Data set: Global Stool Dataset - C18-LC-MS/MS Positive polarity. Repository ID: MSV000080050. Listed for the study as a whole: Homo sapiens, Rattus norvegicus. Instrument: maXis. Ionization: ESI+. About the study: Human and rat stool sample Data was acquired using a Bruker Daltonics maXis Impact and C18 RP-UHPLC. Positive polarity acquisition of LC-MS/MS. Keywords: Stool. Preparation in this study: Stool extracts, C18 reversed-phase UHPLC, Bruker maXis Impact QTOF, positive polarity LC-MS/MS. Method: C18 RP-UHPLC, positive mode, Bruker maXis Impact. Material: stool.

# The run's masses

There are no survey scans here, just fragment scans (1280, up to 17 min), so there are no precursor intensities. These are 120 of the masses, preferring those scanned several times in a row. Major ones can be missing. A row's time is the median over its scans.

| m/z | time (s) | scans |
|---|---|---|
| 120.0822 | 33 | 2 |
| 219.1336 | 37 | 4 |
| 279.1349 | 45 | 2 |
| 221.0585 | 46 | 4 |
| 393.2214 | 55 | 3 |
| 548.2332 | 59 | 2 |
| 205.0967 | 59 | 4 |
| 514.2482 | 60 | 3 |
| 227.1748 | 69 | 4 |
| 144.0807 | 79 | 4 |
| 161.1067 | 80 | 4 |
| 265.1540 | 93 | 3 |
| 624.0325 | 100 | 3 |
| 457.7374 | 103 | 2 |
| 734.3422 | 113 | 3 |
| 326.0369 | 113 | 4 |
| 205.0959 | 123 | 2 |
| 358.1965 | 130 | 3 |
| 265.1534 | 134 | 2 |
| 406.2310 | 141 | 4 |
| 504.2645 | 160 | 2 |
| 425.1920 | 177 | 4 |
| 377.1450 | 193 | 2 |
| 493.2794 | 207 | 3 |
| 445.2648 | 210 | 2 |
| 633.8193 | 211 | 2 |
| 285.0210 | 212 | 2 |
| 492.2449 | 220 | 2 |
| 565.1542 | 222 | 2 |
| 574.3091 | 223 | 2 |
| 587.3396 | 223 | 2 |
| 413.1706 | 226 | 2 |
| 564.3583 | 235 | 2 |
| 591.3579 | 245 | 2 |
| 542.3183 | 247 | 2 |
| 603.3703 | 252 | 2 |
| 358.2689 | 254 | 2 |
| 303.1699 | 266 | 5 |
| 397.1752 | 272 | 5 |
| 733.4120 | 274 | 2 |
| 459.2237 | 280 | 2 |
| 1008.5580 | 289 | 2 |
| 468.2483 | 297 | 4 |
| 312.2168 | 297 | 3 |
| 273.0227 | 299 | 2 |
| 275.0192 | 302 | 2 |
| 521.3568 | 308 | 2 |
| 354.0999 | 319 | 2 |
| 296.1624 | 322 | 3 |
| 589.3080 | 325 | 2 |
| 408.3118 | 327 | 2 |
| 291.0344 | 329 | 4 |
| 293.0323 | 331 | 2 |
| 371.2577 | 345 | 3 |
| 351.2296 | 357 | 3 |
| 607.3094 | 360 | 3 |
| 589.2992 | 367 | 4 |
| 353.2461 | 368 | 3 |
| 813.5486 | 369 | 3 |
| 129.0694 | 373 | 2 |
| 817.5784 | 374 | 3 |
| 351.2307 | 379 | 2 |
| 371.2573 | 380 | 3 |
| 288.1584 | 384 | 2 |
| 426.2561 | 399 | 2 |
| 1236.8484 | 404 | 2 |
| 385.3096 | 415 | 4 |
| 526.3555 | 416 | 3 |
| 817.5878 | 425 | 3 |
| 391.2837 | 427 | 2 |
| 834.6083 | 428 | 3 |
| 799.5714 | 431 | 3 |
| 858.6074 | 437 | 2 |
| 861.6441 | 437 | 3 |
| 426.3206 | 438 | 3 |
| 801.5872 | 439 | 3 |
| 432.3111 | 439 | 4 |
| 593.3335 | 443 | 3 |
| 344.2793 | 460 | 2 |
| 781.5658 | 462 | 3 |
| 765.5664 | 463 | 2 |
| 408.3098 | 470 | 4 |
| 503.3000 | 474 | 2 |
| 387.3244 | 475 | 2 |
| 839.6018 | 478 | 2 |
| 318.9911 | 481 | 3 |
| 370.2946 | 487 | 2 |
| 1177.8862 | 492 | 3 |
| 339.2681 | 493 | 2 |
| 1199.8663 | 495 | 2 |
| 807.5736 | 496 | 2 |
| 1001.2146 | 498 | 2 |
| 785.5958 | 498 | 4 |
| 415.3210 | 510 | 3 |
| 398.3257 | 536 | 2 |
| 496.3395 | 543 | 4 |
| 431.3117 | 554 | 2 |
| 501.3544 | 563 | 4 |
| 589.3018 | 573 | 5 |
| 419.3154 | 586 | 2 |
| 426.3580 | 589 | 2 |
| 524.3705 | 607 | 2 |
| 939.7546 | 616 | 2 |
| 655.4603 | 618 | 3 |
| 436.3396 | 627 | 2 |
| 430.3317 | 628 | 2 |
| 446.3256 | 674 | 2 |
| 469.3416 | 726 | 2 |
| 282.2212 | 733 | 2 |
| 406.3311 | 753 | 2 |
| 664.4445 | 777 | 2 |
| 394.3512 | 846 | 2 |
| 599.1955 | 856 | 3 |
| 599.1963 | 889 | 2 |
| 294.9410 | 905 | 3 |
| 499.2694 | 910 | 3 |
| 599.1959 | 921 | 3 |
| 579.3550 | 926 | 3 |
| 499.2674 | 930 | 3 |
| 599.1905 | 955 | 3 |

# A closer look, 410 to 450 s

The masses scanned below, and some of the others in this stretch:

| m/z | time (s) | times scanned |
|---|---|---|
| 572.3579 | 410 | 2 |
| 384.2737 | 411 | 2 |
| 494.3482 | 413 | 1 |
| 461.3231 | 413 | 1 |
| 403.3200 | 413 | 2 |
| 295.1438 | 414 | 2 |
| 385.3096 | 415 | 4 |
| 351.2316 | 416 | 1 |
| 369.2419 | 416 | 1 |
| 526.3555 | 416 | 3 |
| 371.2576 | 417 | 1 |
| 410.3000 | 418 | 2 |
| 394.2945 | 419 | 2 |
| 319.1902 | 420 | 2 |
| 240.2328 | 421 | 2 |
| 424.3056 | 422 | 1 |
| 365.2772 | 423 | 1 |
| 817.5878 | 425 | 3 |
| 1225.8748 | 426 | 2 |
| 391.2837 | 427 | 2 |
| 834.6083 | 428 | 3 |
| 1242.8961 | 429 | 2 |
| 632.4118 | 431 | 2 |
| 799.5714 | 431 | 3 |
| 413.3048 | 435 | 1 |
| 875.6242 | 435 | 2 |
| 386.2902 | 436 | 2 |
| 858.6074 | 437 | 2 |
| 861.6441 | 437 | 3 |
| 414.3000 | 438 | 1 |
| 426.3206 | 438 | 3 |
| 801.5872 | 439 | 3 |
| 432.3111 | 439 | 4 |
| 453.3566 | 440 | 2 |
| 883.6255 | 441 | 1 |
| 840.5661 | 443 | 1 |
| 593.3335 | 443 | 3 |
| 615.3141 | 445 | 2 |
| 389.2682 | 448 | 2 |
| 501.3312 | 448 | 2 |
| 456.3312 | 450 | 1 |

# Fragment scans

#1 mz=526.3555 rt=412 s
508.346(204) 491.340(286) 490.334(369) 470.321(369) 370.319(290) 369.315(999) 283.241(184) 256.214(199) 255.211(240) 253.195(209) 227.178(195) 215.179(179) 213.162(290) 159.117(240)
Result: Best ion formula, uncertain: C29H52NO5S+. Estimated probability 0.83. Likely class: Steroids and steroid derivatives.
Structure candidates for C29H51NO5S [M+H]+, most likely first:
  CCC1C(O)C2C3CCC(C(C)CCC(=O)NS(=O)(=O)C(C)C)C3(C)CCC2C2(C)CCC(O)CC12, p=0.34
  CCC1C(O)C2C3CCC(C(C)CCC(=O)NCCS(C)(=O)=O)C3(C)CCC2C2(C)CCC(O)CC12, p=0.07
  CCCCS(=O)(=O)NC(=O)CC(C)C1CCC2C3C(O)C(CC)C4CC(O)CCC4(C)C3CCC12C, p=0.06
  other, p=0.53
Peak assignments:
  508.346 C29H50NO4S+ loss of H2O
  491.340 C29H49NO3S+•
  490.334 C29H48NO3S+ loss of 2 H2O
  283.241 C21H31+
  255.211 C19H27+
  253.195 C19H25+
  227.178 C17H23+
  215.179 C16H23+
  213.162 C16H21+
  159.117 C12H15+

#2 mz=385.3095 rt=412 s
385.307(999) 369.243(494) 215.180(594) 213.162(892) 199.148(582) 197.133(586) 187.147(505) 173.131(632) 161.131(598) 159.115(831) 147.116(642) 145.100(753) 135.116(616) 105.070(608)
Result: The ion is C26H41O2+. Estimated probability 1.00. Likely class: Steroids and steroid derivatives.
Peak assignments:
  385.307 C26H41O2+ (precursor)
  215.180 C16H23+
  213.162 C16H21+
  199.148 C15H19+
  197.133 C15H17+
  187.147 C14H19+
  173.131 C13H17+
  147.116 C11H15+
  145.100 C11H13+
  135.116 C10H15+
  105.070 C8H9+

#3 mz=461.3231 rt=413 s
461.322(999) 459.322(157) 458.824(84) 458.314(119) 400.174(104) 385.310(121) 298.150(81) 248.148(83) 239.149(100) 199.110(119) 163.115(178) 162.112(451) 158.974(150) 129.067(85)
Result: No confident formula. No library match.

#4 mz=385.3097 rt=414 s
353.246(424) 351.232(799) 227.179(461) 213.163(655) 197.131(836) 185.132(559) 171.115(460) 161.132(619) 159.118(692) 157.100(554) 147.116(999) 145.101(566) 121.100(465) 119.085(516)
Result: The ion is C26H41O2+. Estimated probability 1.00. Likely class: Steroids and steroid derivatives.
Peak assignments:
  227.179 C17H23+
  213.163 C16H21+
  197.131 C15H17+
  185.132 C14H17+
  161.132 C12H17+
  157.100 C12H13+
  147.116 C11H15+
  145.101 C11H13+
  121.100 C9H13+
  119.085 C9H11+

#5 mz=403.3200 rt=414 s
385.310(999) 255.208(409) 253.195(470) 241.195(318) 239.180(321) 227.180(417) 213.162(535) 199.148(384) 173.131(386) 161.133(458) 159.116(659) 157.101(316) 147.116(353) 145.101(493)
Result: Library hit: CC(CCC(O)CCO)C1CCC2C3C(O)CC4CC(O)CCC4(C)C3CC(O)C12C; C26H46O5; [M+H-2H2O]+. Belongs to Lipids and lipid-like molecules / Steroids and steroid derivatives.
Peak assignments:
  385.310 C26H41O2+ loss of H2O
  241.195 C18H25+
  227.180 C17H23+
  213.162 C16H21+
  199.148 C15H19+
  159.116 C12H15+
  157.101 C12H13+
  147.116 C11H15+
  145.101 C11H13+

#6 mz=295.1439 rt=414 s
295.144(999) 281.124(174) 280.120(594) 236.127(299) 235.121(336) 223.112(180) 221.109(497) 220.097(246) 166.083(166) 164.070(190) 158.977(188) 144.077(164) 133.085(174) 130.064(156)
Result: C18H19N2O2+; most likely C18H18N2O2 as [M+H]+. No structure assigned.

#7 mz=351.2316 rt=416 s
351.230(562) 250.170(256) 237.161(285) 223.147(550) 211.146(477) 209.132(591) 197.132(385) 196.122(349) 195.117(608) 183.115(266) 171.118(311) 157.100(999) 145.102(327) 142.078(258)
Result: Best ion formula, uncertain: C24H31O2+. May be an in-source fragment.

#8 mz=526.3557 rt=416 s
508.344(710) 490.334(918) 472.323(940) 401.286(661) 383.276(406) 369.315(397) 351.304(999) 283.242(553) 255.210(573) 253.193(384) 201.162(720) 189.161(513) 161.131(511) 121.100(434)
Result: C29H52NO5S+; most likely C29H51NO5S as [M+H]+. No structure assigned. Estimated probability 0.95. Likely class: Steroids and steroid derivatives.
Peak assignments:
  508.344 C29H50NO4S+ loss of H2O
  490.334 C29H48NO3S+ loss of 2 H2O
  472.323 C29H46NO2S+ loss of 3 H2O
  401.286 C26H41OS+
  369.315 C26H41O+
  351.304 C26H39+
  283.242 C21H31+
  255.210 C19H27+
  253.193 C19H25+
  121.100 C9H13+

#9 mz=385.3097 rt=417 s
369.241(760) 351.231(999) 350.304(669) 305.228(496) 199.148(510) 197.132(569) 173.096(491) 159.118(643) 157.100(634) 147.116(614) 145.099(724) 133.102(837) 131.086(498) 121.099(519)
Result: The ion is C26H41O2+. A better scan would help confirm this. Estimated probability 0.98.
Peak assignments:
  305.228 C23H29+
  199.148 C15H19+
  197.132 C15H17+
  173.096 C12H13O+
  157.100 C12H13+
  147.116 C11H15+
  131.086 C10H11+

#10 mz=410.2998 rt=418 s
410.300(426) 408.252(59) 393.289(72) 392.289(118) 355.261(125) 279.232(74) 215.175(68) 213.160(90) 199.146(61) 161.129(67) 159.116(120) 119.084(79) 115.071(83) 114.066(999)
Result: Mass differences fit H2O to 392.289. By mass alone: 159.116 C12H15+. Tentative formulas, best first: C22H40N3O4+ 0.44. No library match.

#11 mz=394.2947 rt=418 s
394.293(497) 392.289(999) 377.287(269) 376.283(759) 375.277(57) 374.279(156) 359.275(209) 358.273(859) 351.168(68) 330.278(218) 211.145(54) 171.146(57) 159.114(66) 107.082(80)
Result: Best ion formula, uncertain: C23H40NO4+. Estimated probability 0.80.
Peak assignments:
  394.293 C23H40NO4+ (precursor)
  376.283 C23H38NO3+ loss of H2O
  358.273 C23H36NO2+ loss of 2 H2O
  330.278 C22H36NO+ loss of CH2O2 + H2O

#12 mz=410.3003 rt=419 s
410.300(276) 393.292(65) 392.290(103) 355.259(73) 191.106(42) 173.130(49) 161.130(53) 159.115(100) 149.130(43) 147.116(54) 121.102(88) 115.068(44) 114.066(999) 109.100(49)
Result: Mass differences fit H2O to 392.290. Tentative formulas, best first: C22H40N3O4+ 0.68. If right, neutral C22H39N3O4, [M+H]+. Under C22H40N3O4+: assigned ions: 392.290 C22H38N3O3+, 355.259 C19H35N2O4+, 191.106 C12H15O2+, 147.116 C11H15+, 121.102 C9H13+, 114.066 C4H8N3O+, 109.100 C8H13+. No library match.

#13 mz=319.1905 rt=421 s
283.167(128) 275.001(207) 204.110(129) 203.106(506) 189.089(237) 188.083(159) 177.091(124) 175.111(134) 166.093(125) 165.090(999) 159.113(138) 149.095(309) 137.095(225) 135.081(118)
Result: C19H27O4+; most likely C19H26O4 as [M+H]+. No structure assigned. Estimated probability 0.91.
Peak assignments:
  203.106 C13H15O2+
  189.089 C12H13O2+
  188.083 C12H12O2+•
  177.091 C11H13O2+
  175.111 C12H15O+
  165.090 C10H13O2+
  137.095 C9H13O+
  135.081 C9H11O+

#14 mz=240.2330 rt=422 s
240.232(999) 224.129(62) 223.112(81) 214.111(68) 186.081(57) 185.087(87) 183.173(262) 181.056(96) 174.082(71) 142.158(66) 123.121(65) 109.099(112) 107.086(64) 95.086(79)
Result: By mass alone: 142.158 C9H20N+, 95.086 C7H11+. No confident formula. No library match.

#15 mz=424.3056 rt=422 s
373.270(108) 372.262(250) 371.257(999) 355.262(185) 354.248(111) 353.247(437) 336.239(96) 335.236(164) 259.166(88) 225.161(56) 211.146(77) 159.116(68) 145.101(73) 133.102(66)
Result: [M+NH4]+ of C24H38O5; probably 3-Dehydrocholic acid, CC(CCC(=O)O)C1CCC2C3C(O)CC4CC(=O)CCC4(C)C3CC(O)C12C or a near isomer. Estimated probability 0.84. Likely class: Steroids and steroid derivatives.
Structure candidates for C24H38O5 [M+NH4]+, most likely first:
  3-Dehydrocholic acid, CC(CCC(=O)O)C1CCC2C3C(O)CC4CC(=O)CCC4(C)C3CC(O)C12C, p=0.37
  other, p=0.63
Peak assignments:
  371.257 C24H35O3+ loss of 2 H2O + NH3
  353.247 C24H33O2+
  335.236 C24H31O+
  211.146 C16H19+
  159.116 C12H15+
  145.101 C11H13+

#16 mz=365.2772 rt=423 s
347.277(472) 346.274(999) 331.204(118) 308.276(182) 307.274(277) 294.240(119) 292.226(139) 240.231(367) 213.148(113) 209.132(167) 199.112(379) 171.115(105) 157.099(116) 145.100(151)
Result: By mass alone: 145.100 C11H13+. No confident formula. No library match.

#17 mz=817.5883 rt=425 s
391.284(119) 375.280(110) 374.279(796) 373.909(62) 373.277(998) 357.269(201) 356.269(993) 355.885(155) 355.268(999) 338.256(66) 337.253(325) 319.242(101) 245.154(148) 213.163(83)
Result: The ion is C48H81O10+. Estimated probability 1.00. Likely class: Steroids and steroid derivatives.
Peak assignments:
  391.284 C24H39O4+
  374.279 C24H38O3+•
  356.269 C24H36O2+•
  337.253 C24H33O+
  319.242 C24H31+
  245.154 C16H21O2+
  213.163 C16H21+

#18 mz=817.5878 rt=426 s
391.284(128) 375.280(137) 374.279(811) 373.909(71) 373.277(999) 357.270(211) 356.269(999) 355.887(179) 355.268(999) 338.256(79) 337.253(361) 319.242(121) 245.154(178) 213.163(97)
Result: The ion is C48H81O10+. Estimated probability 1.00. Likely class: Steroids and steroid derivatives.
Peak assignments:
  391.284 C24H39O4+
  374.279 C24H38O3+•
  356.269 C24H36O2+•
  337.253 C24H33O+
  319.242 C24H31+
  245.154 C16H21O2+
  213.163 C16H21+

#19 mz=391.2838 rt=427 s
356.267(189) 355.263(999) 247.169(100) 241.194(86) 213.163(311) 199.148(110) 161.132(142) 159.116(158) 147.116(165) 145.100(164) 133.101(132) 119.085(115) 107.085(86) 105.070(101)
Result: The ion is C24H39O4+. Estimated probability 1.00. Likely class: Steroids and steroid derivatives.
Peak assignments:
  355.263 C24H35O2+ loss of 2 H2O
  247.169 C16H23O2+
  241.194 C18H25+
  213.163 C16H21+
  199.148 C15H19+
  161.132 C12H17+
  159.116 C12H15+
  147.116 C11H15+
  145.100 C11H13+
  133.101 C10H13+
  119.085 C9H11+
  107.085 C8H11+
  105.070 C8H9+

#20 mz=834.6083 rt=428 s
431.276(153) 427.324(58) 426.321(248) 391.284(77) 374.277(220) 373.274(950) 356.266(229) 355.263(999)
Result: The ion is C48H84NO10+. Estimated probability 0.97. Likely class: Steroids and steroid derivatives.
Peak assignments:
  431.276 C26H39O5+
  426.321 C24H44NO5+
  391.284 C24H39O4+
  373.274 C24H37O3+
  355.263 C24H35O2+

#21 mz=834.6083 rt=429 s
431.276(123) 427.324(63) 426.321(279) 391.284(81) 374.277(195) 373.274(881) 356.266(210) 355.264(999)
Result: The ion is C48H84NO10+. Estimated probability 0.97. Likely class: Steroids and steroid derivatives.
Peak assignments:
  431.276 C26H39O5+
  426.321 C24H44NO5+
  391.284 C24H39O4+
  373.274 C24H37O3+
  355.264 C24H35O2+

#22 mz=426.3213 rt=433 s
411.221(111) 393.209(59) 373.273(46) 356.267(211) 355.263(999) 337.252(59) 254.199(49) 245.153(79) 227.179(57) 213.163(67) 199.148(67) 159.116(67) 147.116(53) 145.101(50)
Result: Level 3: C24H40O5 | [M+NH4]+ | cholic acid or isomer | CC(CCC(=O)O)C1CCC2C3C(O)CC4CC(O)CCC4(C)C3CC(O)C12C. Compound class: Lipids and lipid-like molecules / Steroids and steroid derivatives.
Peak assignments:
  355.263 C24H35O2+
  337.252 C24H33O+
  227.179 C17H23+
  213.163 C16H21+
  199.148 C15H19+
  159.116 C12H15+
  147.116 C11H15+
  145.101 C11H13+

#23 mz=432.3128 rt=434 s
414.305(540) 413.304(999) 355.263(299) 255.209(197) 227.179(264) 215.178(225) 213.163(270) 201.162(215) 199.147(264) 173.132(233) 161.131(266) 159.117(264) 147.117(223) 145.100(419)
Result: Best ion formula, uncertain: C26H42NO4+. This ion alone may not settle the call. Estimated probability 0.75.
Peak assignments:
  355.263 C24H35O2+ loss of C2H7NO2
  255.209 C19H27+
  227.179 C17H23+
  215.178 C16H23+
  213.163 C16H21+
  201.162 C15H21+
  199.147 C15H19+
  173.132 C13H17+
  161.131 C12H17+
  159.117 C12H15+
  147.117 C11H15+
  145.100 C11H13+

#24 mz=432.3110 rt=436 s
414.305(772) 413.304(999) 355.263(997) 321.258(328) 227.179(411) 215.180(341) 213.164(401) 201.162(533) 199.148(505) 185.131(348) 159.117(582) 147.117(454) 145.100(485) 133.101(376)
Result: Best ion formula, uncertain: C26H42NO4+. This ion alone may not settle the call. Estimated probability 0.88.
Peak assignments:
  355.263 C24H35O2+ loss of C2H7NO2
  321.258 C24H33+
  227.179 C17H23+
  215.180 C16H23+
  213.164 C16H21+
  201.162 C15H21+
  199.148 C15H19+
  185.131 C14H17+
  159.117 C12H15+
  147.117 C11H15+
  145.100 C11H13+
  133.101 C10H13+

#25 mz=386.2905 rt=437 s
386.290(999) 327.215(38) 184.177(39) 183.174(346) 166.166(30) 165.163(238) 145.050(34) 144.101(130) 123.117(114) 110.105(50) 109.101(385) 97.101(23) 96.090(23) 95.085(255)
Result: C21H40NO5+; most likely C21H39NO5 as [M+H]+. No structure assigned. Estimated probability 0.83.
Peak assignments:
  386.290 C21H40NO5+ (precursor)
  327.215 C18H31O5+ loss of C3H9N
  183.174 C12H23O+
  165.163 C12H21+
  145.050 C6H9O4+
  144.101 C7H14NO2+
  123.117 C9H15+
  109.101 C8H13+
  97.101 C7H13+
  95.085 C7H11+

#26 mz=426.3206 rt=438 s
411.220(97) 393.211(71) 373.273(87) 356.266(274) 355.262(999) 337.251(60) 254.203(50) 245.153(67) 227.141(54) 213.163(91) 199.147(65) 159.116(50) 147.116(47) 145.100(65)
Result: C24H40O5, [M+NH4]+: cholic acid or an isomer (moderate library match). CC(CCC(=O)O)C1CCC2C3C(O)CC4CC(O)CCC4(C)C3CC(O)C12C. Class: Lipids and lipid-like molecules > Steroids and steroid derivatives.
Peak assignments:
  355.262 C24H35O2+
  337.251 C24H33O+
  227.141 C16H19O+
  213.163 C16H21+
  199.147 C15H19+
  159.116 C12H15+
  147.116 C11H15+
  145.100 C11H13+

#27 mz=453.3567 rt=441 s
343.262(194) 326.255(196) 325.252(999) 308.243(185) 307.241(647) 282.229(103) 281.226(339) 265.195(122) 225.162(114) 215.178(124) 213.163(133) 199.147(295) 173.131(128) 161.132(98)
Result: The ion is C27H49O5+. Some main peaks are unassigned, so the spectrum may be mixed.

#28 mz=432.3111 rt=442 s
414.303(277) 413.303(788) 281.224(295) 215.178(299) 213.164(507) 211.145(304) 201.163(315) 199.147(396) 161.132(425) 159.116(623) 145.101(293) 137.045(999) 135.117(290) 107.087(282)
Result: By mass alone: 161.132 C12H17+, 159.116 C12H15+, 145.101 C11H13+, 135.117 C10H15+. No confident formula. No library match.

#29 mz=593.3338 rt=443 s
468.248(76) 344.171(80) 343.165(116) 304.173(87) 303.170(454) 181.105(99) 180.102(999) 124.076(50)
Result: [M+H]+ of C33H44N4O6; best candidate, uncertain: Urobilinogen, CCC1=C(C)C(Cc2[nH]c(Cc3[nH]c(CC4NC(=O)C(C)=C4CC)c(C)c3CCC(=O)O)c(CCC(=O)O)c2C)NC1=O. Estimated probability 0.65. Likely class: Tetrapyrroles and derivatives.
Structure candidates for C33H44N4O6 [M+H]+, most likely first:
  Urobilinogen, CCC1=C(C)C(Cc2[nH]c(Cc3[nH]c(CC4NC(=O)C(C)=C4CC)c(C)c3CCC(=O)O)c(CCC(=O)O)c2C)NC1=O, p=0.65
  CCC1=C(C)C(Cc2[nH]c(Cc3[nH]c(CC4NC(=O)C(CC)=C4C)c(C)c3CCC(=O)O)c(CCC(=O)O)c2C)NC1=O, p=0.06
  other, p=0.29
Peak assignments:
  468.248 C26H34N3O5+
  343.165 C19H23N2O4+
  303.170 C17H23N2O3+
  180.102 C10H14NO2+
  124.076 C7H10NO+

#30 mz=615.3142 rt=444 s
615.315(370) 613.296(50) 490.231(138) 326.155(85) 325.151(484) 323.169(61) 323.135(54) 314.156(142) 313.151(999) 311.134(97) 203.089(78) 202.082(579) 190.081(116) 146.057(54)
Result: Comes out with scan 29, and the two masses fit one molecule, C33H44N4O6, as [M+H]+ there and [M+Na]+ here. [M+Na]+ of C33H44N4O6, probably Urobilinogen, CCC1=C(C)C(Cc2[nH]c(Cc3[nH]c(CC4NC(=O)C(C)=C4CC)c(C)c3CCC(=O)O)c(CCC(=O)O)c2C)NC1=O. Estimated probability 0.71. Likely class: Tetrapyrroles and derivatives.
Structure candidates for C33H44N4O6 [M+Na]+, most likely first:
  Urobilinogen, CCC1=C(C)C(Cc2[nH]c(Cc3[nH]c(CC4NC(=O)C(C)=C4CC)c(C)c3CCC(=O)O)c(CCC(=O)O)c2C)NC1=O, p=0.71
  CCC1=C(C)C(Cc2[nH]c(Cc3[nH]c(CC4NC(=O)C(CC)=C4C)c(C)c3CCC(=O)O)c(CCC(=O)O)c2C)NC1=O, p=0.08
  other, p=0.21
Peak assignments:
  615.315 C33H44N4NaO6+ (precursor)
  190.081 C6H12N3O4+
  146.057 C7H9NNaO+

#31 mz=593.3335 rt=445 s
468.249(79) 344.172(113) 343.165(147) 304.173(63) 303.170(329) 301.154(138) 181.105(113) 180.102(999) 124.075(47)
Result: Comes out with scan 30, and together they fit one molecule, C33H44N4O6, as [M+Na]+ there and [M+H]+ here. That would make the ion C33H45N4O6+.
Structure candidates for C33H44N4O6 [M+H]+, most likely first:
  Urobilinogen, CCC1=C(C)C(Cc2[nH]c(Cc3[nH]c(CC4NC(=O)C(C)=C4CC)c(C)c3CCC(=O)O)c(CCC(=O)O)c2C)NC1=O, p=0.47
  CCC1=C(C)C(Cc2[nH]c(Cc3[nH]c(CC4NC(=O)C(CC)=C4C)c(C)c3CCC(=O)O)c(CCC(=O)O)c2C)NC1=O, p=0.14
  other, p=0.39
Peak assignments:
  344.172 C19H24N2O4+•
  343.165 C19H23N2O4+
  303.170 C17H23N2O3+
  301.154 C17H21N2O3+
  180.102 C10H14NO2+
  124.075 C7H10NO+

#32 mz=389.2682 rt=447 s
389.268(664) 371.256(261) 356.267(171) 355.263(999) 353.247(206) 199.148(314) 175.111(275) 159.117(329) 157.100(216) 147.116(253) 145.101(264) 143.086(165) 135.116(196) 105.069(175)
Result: The ion is C24H37O4+. Estimated probability 1.00. Likely class: Steroids and steroid derivatives.
Peak assignments:
  389.268 C24H37O4+ (precursor)
  371.256 C24H35O3+ loss of H2O
  353.247 C24H33O2+ loss of 2 H2O
  199.148 C15H19+
  175.111 C12H15O+
  159.117 C12H15+
  157.100 C12H13+
  147.116 C11H15+
  145.101 C11H13+
  143.086 C11H11+
  135.116 C10H15+
  105.069 C8H9+

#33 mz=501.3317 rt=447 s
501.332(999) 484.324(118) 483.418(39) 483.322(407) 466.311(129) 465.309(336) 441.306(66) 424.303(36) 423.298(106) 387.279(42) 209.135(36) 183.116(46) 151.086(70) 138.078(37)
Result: C29H45N2O5+; most likely C29H44N2O5 as [M+H]+. No structure assigned. Estimated probability 0.74. Likely class: Steroids and steroid derivatives.
Peak assignments:
  501.332 C29H45N2O5+ (precursor)
  483.322 C29H43N2O4+ loss of H2O
  465.309 C29H41N2O3+ loss of 2 H2O
  423.298 C27H39N2O2+ loss of C2H6O3
  387.279 C27H35N2+
  183.116 C14H15+
  151.086 C8H11N2O+

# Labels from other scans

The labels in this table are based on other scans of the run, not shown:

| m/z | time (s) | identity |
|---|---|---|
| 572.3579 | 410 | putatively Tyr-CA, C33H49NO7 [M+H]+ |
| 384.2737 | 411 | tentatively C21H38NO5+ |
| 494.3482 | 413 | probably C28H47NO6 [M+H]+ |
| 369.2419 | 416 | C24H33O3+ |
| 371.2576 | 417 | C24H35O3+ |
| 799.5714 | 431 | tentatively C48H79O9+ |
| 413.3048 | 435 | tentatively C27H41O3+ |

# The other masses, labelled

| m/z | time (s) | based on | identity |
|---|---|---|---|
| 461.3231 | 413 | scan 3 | unassigned |
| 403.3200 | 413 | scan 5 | putatively CC(CCC(O)CCO)C1CCC2C3C(O)CC4CC(O)CCC4(C)C3CC(O)C12C, C26H46O5 [M+H-2H2O]+ |
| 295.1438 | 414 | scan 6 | probably C18H18N2O2 [M+H]+ |
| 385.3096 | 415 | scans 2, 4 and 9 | C26H41O2+ |
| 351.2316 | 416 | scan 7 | tentatively C24H31O2+ |
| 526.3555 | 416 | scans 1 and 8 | probably C29H51NO5S [M+H]+ |
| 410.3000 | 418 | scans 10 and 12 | unassigned |
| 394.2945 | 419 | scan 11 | tentatively C23H40NO4+ |
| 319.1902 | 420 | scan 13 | probably C19H26O4 [M+H]+ |
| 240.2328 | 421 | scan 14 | unassigned |
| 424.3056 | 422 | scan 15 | likely 3-Dehydrocholic acid or an isomer, C24H38O5 [M+NH4]+ |
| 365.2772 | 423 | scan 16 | unassigned |
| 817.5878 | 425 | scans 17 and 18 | C48H81O10+ |
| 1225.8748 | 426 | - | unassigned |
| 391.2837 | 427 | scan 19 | C24H39O4+ |
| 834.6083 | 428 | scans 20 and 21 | C48H84NO10+ |
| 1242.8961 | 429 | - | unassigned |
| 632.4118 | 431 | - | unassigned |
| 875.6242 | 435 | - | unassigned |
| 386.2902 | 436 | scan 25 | probably C21H39NO5 [M+H]+ |
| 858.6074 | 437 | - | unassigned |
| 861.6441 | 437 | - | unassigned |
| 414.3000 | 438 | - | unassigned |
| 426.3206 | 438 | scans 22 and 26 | tentatively cholic acid or an isomer, C24H40O5 [M+NH4]+ |
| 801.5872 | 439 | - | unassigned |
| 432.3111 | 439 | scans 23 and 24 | tentatively C26H42NO4+ |
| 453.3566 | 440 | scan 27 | probably C27H49O5+ (the spectrum may be mixed) |
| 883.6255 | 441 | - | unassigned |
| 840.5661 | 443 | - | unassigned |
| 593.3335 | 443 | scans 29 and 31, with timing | probably [M+H]+ of the molecule that gives 615.3141 (likely Urobilinogen) |
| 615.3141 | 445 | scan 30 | likely Urobilinogen, C33H44N4O6 [M+Na]+ |
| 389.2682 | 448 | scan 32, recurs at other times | C24H37O4+ (perhaps background, or a peak's tail) |
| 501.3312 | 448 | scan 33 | probably C29H44N2O5 [M+H]+ |
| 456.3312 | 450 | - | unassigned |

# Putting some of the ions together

- At 445 s, 2 masses probably come from one molecule, likely Urobilinogen (C33H44N4O6): 615.3141 [M+Na]+ and 593.3335 [M+H]+.